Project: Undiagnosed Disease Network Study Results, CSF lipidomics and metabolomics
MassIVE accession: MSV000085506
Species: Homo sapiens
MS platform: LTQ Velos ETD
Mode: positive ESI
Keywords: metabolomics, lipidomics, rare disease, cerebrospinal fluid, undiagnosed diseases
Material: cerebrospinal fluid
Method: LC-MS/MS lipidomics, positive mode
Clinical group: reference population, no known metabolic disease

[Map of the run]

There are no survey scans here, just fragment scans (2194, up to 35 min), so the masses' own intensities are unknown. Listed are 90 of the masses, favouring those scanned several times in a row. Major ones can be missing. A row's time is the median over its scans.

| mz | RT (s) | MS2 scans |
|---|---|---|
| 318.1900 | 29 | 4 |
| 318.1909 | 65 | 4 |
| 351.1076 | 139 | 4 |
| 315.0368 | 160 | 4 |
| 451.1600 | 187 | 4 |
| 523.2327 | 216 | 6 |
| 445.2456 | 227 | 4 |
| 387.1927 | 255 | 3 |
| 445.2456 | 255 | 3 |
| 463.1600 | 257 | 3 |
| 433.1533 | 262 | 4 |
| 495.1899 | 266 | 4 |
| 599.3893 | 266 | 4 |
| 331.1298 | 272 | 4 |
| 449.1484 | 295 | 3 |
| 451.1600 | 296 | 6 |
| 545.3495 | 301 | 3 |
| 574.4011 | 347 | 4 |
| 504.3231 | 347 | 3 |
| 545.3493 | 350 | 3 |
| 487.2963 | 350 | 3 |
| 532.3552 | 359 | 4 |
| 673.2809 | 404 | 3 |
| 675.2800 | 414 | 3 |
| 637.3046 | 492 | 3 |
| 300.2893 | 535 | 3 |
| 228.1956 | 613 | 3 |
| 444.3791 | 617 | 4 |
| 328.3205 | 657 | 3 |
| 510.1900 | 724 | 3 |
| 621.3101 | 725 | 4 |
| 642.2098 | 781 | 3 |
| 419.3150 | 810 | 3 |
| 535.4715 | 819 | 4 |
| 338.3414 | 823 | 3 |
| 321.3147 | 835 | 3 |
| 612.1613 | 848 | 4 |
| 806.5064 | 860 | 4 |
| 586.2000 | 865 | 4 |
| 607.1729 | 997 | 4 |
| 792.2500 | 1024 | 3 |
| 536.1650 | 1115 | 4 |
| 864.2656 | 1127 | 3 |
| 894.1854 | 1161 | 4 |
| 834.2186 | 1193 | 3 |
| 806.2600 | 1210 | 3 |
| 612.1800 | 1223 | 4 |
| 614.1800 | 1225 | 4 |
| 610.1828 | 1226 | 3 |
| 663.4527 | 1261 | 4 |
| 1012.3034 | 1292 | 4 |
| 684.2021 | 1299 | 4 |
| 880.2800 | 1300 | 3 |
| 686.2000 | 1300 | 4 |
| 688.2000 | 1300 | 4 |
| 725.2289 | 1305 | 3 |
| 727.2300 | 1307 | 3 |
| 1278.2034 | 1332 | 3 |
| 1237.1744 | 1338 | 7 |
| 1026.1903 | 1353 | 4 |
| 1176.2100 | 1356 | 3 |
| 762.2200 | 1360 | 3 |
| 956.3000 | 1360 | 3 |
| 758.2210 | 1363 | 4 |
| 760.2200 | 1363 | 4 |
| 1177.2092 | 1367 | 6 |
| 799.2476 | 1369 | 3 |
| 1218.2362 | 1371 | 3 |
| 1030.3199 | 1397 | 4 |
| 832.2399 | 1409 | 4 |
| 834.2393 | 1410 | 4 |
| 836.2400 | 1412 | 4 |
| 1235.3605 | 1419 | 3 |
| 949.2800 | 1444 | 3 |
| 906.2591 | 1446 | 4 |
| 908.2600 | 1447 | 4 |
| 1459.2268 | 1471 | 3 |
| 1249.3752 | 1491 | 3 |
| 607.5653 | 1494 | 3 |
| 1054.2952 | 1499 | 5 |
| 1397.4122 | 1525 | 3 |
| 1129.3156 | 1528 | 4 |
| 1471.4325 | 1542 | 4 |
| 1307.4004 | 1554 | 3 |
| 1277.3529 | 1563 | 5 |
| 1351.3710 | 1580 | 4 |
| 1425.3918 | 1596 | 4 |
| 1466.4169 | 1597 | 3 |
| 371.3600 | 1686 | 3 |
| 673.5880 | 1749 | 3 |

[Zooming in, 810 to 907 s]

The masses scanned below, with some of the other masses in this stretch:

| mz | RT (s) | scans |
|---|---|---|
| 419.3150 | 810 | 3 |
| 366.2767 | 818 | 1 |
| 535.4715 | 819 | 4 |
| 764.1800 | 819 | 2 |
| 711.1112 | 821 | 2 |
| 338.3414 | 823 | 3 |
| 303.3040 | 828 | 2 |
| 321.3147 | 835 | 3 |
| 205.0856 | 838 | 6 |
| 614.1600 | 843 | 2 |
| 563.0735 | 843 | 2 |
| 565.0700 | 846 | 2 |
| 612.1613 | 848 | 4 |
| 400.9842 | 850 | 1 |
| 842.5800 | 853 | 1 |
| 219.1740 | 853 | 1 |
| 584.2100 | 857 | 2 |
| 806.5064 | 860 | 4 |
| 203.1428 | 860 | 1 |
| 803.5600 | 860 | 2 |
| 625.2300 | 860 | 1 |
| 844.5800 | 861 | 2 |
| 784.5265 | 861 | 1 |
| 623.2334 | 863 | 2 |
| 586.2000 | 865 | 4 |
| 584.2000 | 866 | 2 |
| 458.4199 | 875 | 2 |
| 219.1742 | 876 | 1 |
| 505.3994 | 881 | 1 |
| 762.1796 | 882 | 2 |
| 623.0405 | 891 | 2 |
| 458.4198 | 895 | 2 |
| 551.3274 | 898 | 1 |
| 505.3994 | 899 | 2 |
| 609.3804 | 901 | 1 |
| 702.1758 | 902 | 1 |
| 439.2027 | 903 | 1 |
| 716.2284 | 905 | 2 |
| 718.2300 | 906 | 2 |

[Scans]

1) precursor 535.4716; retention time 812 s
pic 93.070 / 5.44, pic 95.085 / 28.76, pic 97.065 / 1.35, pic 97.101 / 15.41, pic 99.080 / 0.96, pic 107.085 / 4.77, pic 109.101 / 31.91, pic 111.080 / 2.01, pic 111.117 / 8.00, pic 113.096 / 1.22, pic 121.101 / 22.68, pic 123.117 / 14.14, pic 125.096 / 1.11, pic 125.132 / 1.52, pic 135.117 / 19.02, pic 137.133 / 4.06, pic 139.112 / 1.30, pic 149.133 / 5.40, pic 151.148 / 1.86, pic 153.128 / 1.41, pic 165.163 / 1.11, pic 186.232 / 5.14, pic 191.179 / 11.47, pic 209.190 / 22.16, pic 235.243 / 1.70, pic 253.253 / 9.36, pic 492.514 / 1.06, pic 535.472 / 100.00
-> Tentative composition C34H63O4+.
Annotated peaks:
535.472 = precursor
253.253 = C17H33O+
235.243 = C17H31+
209.190 = C14H25O+
191.179 = C14H23+
153.128 = C10H17O+
151.148 = C11H19+
149.133 = C11H17+
139.112 = C9H15O+
137.133 = C10H17+
135.117 = C10H15+
125.132 = C9H17+
123.117 = C9H15+
121.101 = C9H13+
111.117 = C8H15+
111.080 = C7H11O+
109.101 = C8H13+
107.085 = C8H11+
97.101 = C7H13+
97.065 = C6H9O+
95.085 = C7H11+
93.070 = C7H9+

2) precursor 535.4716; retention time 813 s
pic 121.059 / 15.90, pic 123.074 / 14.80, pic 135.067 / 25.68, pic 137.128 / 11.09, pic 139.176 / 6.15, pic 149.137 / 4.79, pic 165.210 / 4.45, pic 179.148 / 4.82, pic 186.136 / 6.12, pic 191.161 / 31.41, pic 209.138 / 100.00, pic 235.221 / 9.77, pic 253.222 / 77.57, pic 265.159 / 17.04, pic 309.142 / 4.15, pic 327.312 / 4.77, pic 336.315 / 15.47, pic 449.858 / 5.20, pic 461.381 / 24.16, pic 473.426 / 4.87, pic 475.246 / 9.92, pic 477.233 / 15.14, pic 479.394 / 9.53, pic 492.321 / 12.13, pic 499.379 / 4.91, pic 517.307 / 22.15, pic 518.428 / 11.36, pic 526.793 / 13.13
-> The ion is C34H63O4+. This scan alone may not settle the call.

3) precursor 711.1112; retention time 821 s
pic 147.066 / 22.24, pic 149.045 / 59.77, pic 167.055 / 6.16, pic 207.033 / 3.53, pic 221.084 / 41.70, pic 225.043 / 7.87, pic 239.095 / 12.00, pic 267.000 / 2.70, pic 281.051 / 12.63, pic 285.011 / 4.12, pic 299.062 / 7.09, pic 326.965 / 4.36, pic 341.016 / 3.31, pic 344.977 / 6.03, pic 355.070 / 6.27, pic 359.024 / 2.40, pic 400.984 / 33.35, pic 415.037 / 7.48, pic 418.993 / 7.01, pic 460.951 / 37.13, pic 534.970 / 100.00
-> Reads as siloxane background ion. Confidence 0.95.

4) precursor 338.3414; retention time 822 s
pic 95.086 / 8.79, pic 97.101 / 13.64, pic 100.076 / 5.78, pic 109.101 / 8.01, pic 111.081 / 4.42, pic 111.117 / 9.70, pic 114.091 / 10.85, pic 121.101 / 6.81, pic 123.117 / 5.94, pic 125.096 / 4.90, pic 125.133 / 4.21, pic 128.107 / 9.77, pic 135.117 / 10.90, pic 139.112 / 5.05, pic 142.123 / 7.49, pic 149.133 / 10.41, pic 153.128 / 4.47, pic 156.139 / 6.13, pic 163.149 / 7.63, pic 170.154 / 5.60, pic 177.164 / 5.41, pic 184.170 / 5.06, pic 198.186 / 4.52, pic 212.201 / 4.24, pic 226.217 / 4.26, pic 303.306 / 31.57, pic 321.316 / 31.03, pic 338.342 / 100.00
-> Tentatively the lipid FA 22:1 amide (C22H43NO, [M+H]+). Confidence 0.59.
Annotated peaks:
338.342 = precursor
321.316 = C22H41O+ (NH3 lost)
303.306 = C22H39+ (H2O + NH3 lost)
226.217 = C14H28NO+
212.201 = C13H26NO+
198.186 = C12H24NO+
184.170 = C11H22NO+
177.164 = C13H21+
170.154 = C10H20NO+
163.149 = C12H19+
156.139 = C9H18NO+
153.128 = C10H17O+
149.133 = C11H17+
142.123 = C8H16NO+
139.112 = C9H15O+
135.117 = C10H15+
128.107 = C7H14NO+
125.133 = C9H17+
125.096 = C8H13O+
123.117 = C9H15+
121.101 = C9H13+
114.091 = C6H12NO+
111.117 = C8H15+
111.081 = C7H11O+
109.101 = C8H13+
100.076 = C5H10NO+
97.101 = C7H13+
95.086 = C7H11+

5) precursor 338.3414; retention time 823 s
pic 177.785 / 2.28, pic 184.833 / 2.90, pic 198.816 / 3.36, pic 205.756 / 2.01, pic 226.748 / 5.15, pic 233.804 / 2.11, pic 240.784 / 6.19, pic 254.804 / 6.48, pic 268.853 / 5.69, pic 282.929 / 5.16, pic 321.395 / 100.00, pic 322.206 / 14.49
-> Tentative composition C22H44NO+. This scan alone may not settle the call. Much of the strong signal is not assigned to this ion.

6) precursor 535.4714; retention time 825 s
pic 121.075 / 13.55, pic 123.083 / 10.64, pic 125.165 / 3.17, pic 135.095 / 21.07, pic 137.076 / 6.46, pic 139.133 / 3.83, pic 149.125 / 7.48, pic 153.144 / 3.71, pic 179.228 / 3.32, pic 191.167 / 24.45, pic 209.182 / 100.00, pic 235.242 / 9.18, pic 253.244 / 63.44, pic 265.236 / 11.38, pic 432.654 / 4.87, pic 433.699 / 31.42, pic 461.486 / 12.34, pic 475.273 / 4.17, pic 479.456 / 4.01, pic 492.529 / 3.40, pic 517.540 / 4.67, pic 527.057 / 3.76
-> The ion is C34H63O4+. This scan alone may not settle the call.

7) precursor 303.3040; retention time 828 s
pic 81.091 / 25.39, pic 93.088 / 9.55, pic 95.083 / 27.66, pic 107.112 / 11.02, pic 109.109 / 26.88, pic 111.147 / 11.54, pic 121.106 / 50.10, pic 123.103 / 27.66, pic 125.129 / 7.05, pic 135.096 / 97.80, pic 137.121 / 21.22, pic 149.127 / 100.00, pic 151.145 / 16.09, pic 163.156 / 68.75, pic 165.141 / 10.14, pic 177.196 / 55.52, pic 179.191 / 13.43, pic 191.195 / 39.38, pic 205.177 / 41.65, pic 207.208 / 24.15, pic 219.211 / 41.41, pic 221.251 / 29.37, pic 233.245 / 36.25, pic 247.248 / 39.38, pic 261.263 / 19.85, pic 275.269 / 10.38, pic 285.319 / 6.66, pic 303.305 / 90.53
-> Tentative composition C22H39+. This scan alone may not settle the call. Much of the strong signal is not assigned to this ion.

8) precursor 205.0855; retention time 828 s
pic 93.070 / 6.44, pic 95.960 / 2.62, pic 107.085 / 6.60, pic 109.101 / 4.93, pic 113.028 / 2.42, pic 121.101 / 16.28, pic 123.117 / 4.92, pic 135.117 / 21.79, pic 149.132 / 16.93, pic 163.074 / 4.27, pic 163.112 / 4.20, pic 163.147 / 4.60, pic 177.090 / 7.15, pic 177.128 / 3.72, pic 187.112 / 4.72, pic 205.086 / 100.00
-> The ion is C12H13O3+.

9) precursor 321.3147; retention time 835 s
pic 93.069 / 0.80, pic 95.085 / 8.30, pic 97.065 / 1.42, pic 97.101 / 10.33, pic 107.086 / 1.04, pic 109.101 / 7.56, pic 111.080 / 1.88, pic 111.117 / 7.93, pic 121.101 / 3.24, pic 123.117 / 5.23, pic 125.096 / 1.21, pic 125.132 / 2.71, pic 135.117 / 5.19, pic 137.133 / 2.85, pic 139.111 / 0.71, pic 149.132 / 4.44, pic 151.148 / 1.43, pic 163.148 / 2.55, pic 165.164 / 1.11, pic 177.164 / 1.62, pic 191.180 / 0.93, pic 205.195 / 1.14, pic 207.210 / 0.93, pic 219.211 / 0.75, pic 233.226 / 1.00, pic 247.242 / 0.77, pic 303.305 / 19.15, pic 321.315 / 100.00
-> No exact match. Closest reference: Lactobacillic acid, CCCCCCC1CC1CCCCCCCCCC(=O)O ([M+H-H2O]+ 279.2682), shifted by +42.0470 (+C3H6). Ion formula C22H41O+.
Annotated peaks:
321.315 = precursor
303.305 = C22H39+ (H2O lost)
247.242 = C18H31+ (C4H10O lost)
233.226 = C17H29+ (C5H12O lost)
219.211 = C16H27+
207.210 = C15H27+
205.195 = C15H25+
191.180 = C14H23+
177.164 = C13H21+
165.164 = C12H21+
163.148 = C12H19+
151.148 = C11H19+
149.132 = C11H17+
139.111 = C9H15O+
137.133 = C10H17+
135.117 = C10H15+
125.132 = C9H17+
125.096 = C8H13O+
123.117 = C9H15+
121.101 = C9H13+
111.117 = C8H15+
111.080 = C7H11O+
109.101 = C8H13+
107.086 = C8H11+
97.101 = C7H13+
97.065 = C6H9O+
95.085 = C7H11+
93.069 = C7H9+

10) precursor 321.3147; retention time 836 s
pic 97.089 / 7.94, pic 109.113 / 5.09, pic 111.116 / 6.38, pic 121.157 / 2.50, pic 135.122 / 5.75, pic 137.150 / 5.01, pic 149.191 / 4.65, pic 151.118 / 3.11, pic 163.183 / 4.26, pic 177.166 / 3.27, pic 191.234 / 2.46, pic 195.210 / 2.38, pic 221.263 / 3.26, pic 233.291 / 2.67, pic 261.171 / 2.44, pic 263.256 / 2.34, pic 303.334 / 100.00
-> Tentative composition C22H41O+. This ion alone may not settle the call. Much of the strong signal is not assigned to this ion.

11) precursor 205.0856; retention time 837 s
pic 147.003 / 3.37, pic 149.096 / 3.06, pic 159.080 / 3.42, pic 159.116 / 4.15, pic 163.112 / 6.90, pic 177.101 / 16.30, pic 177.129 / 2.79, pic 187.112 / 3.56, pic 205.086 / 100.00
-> The ion is C12H13O3+. This scan alone may not settle the call.

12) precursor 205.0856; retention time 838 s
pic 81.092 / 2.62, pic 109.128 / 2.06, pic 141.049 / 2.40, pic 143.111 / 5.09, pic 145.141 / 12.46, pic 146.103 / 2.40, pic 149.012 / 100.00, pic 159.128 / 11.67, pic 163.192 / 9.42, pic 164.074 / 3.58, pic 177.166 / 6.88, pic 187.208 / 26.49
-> Tentative composition C12H13O3+. This scan alone may not settle the call. Much of the strong signal is not assigned to this ion.

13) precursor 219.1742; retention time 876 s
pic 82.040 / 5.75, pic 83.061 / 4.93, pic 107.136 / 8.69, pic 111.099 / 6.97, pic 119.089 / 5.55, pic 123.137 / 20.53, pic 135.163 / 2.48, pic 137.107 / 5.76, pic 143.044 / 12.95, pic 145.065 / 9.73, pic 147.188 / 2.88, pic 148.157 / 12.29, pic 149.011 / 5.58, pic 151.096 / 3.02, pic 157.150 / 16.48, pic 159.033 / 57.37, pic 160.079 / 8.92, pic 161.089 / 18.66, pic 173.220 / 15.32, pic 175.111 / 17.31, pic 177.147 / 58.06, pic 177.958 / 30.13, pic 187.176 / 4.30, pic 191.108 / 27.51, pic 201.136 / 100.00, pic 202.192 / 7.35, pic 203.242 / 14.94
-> Tentative composition C15H23O+. This scan alone may not settle the call. Much of the strong signal is not assigned to this ion.

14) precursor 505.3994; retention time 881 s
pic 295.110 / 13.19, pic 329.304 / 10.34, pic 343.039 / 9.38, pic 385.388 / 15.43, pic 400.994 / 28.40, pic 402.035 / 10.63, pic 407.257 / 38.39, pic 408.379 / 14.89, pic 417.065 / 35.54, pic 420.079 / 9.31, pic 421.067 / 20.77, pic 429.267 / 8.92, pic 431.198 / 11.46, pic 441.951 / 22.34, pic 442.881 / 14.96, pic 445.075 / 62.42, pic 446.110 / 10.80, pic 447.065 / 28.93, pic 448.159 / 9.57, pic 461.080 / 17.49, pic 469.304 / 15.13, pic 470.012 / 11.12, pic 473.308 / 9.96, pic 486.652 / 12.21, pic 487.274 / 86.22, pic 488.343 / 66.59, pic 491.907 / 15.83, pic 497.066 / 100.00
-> Tentative composition C30H53N2O4+. This scan alone may not settle the call.

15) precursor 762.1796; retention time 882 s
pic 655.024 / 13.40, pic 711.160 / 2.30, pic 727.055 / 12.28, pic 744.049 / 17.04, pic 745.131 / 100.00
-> Reads as siloxane background ion. This scan alone may not settle the call. Confidence 0.91.

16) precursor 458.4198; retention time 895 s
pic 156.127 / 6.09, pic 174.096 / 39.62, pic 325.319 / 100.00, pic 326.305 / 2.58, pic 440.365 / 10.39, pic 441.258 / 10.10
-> Tentative composition C27H56NO4+. This scan alone may not settle the call.

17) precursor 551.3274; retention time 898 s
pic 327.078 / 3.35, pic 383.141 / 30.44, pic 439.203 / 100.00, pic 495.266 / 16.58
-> Tentatively bis(2,4-ditert-butylphenyl) phenyl phosphate, CC(C)(C)c1ccc(OP(=O)(Oc2ccccc2)Oc2ccc(C(C)(C)C)cc2C(C)(C)C)c(C(C)(C)C)c1 (C34H47O4P, [M+H]+). Confidence 0.55. Class: Organic phosphoric acids and derivatives.
Candidates for C34H47O4P [M+H]+, with the chance of each:
bis(2,4-ditert-butylphenyl) phenyl phosphate, CC(C)(C)c1ccc(OP(=O)(Oc2ccccc2)Oc2ccc(C(C)(C)C)cc2C(C)(C)C)c(C(C)(C)C)c1 (0.55)
not listed (0.45)
Annotated peaks:
495.266 = C30H40O4P+ (C4H8 lost)
439.203 = C26H32O4P+
383.141 = C22H24O4P+

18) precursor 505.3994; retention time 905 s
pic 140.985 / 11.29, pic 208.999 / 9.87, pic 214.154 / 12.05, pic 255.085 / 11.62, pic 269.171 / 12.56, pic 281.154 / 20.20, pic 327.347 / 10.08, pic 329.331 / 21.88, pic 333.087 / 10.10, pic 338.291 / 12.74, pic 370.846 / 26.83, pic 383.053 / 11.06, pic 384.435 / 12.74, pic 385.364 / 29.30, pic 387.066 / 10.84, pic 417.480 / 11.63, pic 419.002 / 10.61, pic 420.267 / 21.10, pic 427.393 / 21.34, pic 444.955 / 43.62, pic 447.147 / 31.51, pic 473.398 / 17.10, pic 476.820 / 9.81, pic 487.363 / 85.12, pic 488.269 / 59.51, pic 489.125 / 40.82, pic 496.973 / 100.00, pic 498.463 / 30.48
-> Tentative composition C30H53N2O4+. This scan alone may not settle the call. Much of the strong signal is not assigned to this ion.

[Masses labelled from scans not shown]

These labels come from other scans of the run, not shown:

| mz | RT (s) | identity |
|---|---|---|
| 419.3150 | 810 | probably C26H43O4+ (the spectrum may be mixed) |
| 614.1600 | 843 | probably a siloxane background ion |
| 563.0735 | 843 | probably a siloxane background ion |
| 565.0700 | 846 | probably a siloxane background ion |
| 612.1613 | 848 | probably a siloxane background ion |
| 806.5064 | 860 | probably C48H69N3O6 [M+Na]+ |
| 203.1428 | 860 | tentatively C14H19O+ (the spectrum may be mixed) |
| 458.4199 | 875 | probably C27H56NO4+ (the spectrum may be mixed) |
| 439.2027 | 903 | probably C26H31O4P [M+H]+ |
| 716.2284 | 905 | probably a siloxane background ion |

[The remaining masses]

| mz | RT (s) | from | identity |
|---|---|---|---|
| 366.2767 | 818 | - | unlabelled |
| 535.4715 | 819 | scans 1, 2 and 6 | tentatively C34H63O4+ |
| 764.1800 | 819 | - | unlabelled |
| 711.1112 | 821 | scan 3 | probably a siloxane background ion |
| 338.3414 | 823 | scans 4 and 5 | tentatively FA 22:1 amide, C22H43NO [M+H]+, usually a lab contaminant |
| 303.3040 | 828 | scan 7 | tentatively C22H39+ (the spectrum may be mixed) |
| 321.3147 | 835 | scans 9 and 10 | C22H41O+ |
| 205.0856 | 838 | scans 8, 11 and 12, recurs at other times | probably C12H13O3+ (perhaps background, or a peak's tail) |
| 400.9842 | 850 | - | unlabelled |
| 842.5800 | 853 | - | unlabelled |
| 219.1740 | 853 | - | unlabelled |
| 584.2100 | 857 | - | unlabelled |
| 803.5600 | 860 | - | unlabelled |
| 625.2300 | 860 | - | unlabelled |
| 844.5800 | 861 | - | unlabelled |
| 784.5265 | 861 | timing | probably [M+H]+ of the molecule that gives 806.5064 (C48H69N3O6) |
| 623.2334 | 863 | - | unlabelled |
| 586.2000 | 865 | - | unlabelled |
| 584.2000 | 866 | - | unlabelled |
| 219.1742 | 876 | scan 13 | tentatively C15H23O+ (the spectrum may be mixed) |
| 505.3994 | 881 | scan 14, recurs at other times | tentatively C30H53N2O4+ (perhaps background, or a peak's tail) |
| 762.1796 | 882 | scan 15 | probably a siloxane background ion |
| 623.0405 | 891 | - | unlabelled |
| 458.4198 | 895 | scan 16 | tentatively C27H56NO4+ |
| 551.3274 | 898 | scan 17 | tentatively bis(2,4-ditert-butylphenyl) phenyl phosphate, C34H47O4P [M+H]+, usually a lab contaminant |
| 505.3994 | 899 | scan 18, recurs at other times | tentatively C30H53N2O4+ (the spectrum may be mixed) (perhaps background, or a peak's tail) |
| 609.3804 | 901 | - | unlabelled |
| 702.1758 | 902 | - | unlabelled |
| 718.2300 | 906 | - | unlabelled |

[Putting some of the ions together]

- At 860 s, 2 masses probably come from one molecule, C48H69N3O6: 806.5064 [M+Na]+ and 784.5265 [M+H]+.